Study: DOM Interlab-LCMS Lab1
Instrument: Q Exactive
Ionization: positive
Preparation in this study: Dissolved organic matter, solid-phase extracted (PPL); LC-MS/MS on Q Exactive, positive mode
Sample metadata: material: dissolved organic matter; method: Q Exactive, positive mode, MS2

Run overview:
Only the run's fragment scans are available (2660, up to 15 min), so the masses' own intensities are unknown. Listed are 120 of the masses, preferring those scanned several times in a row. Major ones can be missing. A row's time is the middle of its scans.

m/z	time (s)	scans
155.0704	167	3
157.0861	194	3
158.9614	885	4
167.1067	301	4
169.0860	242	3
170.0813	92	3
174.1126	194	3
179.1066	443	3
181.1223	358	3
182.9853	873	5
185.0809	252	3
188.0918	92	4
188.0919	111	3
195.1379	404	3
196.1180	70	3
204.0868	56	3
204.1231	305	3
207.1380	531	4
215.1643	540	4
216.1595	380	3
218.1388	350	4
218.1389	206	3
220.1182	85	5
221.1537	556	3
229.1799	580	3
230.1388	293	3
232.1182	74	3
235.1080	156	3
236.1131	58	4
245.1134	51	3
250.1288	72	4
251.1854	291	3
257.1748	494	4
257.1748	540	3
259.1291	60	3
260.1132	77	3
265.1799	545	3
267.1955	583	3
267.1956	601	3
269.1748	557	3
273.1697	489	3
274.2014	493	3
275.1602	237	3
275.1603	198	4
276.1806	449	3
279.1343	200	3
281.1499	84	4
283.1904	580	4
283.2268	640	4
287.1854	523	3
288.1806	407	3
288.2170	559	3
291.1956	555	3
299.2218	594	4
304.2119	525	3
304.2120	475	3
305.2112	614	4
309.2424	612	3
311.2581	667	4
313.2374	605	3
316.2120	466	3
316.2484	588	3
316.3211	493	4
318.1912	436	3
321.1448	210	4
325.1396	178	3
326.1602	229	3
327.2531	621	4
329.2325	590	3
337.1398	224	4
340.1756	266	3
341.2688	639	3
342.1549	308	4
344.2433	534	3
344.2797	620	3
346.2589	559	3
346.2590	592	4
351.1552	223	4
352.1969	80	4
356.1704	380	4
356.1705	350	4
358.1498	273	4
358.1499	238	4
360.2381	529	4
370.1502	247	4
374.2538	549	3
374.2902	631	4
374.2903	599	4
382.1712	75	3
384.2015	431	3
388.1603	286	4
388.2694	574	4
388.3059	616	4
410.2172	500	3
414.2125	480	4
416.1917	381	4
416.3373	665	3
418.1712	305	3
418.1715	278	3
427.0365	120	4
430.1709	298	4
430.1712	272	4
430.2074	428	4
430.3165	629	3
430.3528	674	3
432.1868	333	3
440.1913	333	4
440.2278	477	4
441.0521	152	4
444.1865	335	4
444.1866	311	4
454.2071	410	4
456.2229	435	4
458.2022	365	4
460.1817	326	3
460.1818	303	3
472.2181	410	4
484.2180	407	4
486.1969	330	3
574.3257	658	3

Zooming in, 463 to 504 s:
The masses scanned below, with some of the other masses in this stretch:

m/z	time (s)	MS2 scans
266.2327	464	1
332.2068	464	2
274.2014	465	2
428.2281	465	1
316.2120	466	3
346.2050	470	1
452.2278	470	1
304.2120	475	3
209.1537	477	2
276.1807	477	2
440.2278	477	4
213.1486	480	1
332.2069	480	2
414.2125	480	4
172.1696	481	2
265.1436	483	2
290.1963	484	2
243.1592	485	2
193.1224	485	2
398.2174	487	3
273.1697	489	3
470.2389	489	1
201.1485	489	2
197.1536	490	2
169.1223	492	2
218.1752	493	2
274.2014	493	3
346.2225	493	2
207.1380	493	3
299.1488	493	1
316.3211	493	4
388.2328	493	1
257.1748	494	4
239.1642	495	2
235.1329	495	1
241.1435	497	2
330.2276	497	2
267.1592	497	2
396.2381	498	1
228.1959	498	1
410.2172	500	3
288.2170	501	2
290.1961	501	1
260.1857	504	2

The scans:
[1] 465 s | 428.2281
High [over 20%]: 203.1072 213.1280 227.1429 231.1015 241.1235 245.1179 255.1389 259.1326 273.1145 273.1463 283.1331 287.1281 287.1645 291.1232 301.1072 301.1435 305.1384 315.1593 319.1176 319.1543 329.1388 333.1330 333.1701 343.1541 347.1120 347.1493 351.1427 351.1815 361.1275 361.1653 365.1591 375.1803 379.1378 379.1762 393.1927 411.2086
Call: Likely formula C21H30O8 ([M+NH4]+, ion C21H34NO8+).

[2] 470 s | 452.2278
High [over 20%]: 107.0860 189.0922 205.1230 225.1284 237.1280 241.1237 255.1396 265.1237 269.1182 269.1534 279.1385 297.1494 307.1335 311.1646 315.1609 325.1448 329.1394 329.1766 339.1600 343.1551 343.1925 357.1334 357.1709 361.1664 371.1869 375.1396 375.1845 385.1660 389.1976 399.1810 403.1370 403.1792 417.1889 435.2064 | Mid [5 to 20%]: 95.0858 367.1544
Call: Likely formula C23H30O8 ([M+NH4]+, ion C23H34NO8+).

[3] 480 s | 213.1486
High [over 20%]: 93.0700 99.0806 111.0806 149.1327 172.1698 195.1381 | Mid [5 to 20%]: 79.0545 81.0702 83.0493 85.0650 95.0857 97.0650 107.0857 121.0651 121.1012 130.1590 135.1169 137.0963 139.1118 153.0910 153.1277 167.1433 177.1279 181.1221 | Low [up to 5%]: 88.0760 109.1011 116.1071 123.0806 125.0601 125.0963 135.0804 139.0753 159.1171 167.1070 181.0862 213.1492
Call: Likely formula C12H20O3 ([M+H]+, ion C12H21O3+).

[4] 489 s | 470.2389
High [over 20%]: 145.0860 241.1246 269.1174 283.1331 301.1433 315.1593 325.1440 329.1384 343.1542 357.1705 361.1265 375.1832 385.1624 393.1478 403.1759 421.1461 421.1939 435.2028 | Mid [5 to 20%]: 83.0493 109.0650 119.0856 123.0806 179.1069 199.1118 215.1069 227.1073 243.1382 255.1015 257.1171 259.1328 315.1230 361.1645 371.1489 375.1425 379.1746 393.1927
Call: Likely formula C23H32O9 ([M+NH4]+, ion C23H36NO9+). This scan alone may not settle the call.

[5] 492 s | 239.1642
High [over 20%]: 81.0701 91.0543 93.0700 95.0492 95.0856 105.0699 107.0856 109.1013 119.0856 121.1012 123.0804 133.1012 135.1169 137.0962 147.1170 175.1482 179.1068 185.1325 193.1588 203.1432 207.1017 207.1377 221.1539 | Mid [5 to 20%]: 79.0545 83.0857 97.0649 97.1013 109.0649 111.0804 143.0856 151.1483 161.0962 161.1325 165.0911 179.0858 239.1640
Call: Ion formula C14H23O3+; adduct and structure open.

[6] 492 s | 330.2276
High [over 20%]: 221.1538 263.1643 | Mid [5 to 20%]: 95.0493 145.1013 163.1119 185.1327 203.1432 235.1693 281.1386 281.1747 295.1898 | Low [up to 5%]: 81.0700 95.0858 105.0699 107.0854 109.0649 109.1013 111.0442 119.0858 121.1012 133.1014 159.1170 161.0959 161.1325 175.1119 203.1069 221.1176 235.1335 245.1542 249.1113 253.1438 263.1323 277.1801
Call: Likely formula C17H28O5 ([M+NH4]+, ion C17H32NO5+).

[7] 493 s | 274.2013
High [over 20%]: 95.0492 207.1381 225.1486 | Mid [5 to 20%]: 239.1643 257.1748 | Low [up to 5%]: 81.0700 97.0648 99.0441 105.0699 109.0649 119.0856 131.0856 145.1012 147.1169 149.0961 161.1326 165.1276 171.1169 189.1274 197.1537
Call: Ion formula C14H28NO4+; adduct and structure open.

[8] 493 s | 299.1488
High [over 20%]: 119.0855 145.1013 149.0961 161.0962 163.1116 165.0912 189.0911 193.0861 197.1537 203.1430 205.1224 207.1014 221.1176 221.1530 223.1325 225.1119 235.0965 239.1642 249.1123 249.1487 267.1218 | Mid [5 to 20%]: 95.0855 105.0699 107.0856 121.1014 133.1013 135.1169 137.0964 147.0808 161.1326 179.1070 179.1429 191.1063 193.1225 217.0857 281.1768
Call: Likely formula C15H22O6 ([M+H]+, ion C15H23O6+).

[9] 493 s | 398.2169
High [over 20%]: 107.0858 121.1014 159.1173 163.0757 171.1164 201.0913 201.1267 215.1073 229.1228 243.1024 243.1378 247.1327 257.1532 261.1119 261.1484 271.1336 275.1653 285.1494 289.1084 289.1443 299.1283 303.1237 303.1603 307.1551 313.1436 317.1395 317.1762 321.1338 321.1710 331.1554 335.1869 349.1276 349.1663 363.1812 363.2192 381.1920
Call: Likely formula C20H28O7 ([M+NH4]+, ion C20H32NO7+).

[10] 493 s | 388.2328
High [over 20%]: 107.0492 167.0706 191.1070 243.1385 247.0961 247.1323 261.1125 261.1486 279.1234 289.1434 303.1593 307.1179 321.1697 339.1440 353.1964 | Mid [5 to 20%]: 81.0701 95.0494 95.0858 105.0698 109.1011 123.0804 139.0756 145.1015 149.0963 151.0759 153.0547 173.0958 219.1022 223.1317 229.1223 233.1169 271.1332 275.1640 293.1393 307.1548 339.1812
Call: Likely formula C19H30O7 ([M+NH4]+, ion C19H34NO7+).

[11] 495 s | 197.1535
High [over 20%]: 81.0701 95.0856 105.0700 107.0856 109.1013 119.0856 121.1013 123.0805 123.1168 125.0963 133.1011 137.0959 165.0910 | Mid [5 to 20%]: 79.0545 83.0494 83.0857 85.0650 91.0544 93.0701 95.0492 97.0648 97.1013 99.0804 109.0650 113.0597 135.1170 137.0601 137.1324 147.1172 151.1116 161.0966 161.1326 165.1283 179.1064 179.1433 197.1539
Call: Ion formula C12H21O2+; adduct and structure open.

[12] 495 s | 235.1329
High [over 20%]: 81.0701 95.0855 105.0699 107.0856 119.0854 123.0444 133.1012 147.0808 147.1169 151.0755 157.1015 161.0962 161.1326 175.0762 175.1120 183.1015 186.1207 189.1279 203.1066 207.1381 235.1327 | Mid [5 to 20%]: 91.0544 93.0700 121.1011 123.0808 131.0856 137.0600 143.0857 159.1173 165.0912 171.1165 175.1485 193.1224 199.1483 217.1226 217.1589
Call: Ion formula C14H19O3+; adduct and structure open.

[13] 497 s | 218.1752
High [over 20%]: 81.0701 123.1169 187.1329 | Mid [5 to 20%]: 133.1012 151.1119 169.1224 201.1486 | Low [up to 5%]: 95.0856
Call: Ion formula C11H24NO3+; adduct and structure open.

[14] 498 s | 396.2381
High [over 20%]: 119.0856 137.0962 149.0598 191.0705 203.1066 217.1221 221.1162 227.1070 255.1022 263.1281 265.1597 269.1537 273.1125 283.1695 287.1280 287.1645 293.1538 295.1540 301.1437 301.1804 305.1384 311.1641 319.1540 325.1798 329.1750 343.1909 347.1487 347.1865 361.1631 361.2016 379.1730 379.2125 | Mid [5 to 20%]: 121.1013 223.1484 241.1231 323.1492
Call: Likely formula C21H30O6 ([M+NH4]+, ion C21H34NO6+).

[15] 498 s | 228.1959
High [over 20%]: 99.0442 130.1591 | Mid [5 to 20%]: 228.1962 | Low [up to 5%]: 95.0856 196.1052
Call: Likely formula C13H25NO2 ([M+H]+, ion C13H26NO2+).
Possible structures for C13H25NO2 [M+H]+ (probability):
  N-octyl-4-oxopentanamide, CCCCCCCCNC(=O)CCC(C)=O (0.35)
  other (0.65)

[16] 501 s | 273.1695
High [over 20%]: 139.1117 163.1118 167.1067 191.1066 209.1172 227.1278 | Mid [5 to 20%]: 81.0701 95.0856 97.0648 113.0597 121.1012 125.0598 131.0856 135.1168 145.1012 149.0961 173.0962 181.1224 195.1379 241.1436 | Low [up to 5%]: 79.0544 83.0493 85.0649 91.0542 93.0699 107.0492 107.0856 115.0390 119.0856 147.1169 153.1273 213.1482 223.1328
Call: Likely formula C14H24O5 ([M+H]+, ion C14H25O5+).

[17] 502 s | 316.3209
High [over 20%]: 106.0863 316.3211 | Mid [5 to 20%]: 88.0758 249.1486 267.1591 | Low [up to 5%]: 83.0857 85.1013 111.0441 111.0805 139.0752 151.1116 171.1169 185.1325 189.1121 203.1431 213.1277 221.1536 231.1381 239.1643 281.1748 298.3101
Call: Ion formula C19H42NO2+; adduct and structure open.

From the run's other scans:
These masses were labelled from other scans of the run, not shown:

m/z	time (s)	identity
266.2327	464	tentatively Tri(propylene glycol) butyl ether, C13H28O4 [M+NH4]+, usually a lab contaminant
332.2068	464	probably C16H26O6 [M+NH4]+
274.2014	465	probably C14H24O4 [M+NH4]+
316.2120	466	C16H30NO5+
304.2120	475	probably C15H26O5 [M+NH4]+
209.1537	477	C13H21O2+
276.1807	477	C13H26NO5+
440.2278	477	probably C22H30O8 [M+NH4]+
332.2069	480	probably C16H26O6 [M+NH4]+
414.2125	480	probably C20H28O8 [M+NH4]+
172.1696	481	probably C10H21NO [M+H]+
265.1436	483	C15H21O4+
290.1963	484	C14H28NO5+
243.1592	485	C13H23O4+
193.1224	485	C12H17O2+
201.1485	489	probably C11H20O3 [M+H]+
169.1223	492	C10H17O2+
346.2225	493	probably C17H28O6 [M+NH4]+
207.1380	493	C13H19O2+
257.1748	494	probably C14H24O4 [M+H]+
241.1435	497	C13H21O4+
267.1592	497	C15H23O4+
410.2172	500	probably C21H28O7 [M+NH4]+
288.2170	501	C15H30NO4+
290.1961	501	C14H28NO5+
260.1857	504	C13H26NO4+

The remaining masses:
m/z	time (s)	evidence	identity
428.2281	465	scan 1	probably C21H30O8 [M+NH4]+
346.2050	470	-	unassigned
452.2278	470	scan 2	probably C23H30O8 [M+NH4]+
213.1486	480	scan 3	probably C12H20O3 [M+H]+
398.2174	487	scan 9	probably C20H28O7 [M+NH4]+
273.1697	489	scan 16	probably C14H24O5 [M+H]+
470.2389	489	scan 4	probably C23H32O9 [M+NH4]+
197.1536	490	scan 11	C12H21O2+
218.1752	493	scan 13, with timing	probably [M+NH4]+ of the molecule that gives 201.1485 (C11H20O3)
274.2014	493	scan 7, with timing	probably [M+NH4]+ of the molecule that gives 257.1748 (C14H24O4)
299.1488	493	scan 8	probably C15H22O6 [M+H]+
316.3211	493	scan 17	C19H42NO2+
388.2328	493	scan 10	probably C19H30O7 [M+NH4]+
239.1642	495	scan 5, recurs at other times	C14H23O3+ (perhaps background, or a peak's tail)
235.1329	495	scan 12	C14H19O3+
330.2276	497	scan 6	probably C17H28O5 [M+NH4]+
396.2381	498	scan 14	probably C21H30O6 [M+NH4]+
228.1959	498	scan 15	probably C13H25NO2 [M+H]+

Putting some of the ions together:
- At 489 s, 2 masses probably come from one molecule, C11H20O3: 201.1485 [M+H]+ and 218.1752 [M+NH4]+.
- At 494 s, 2 masses probably come from one molecule, C14H24O4: 257.1748 [M+H]+ and 274.2014 [M+NH4]+.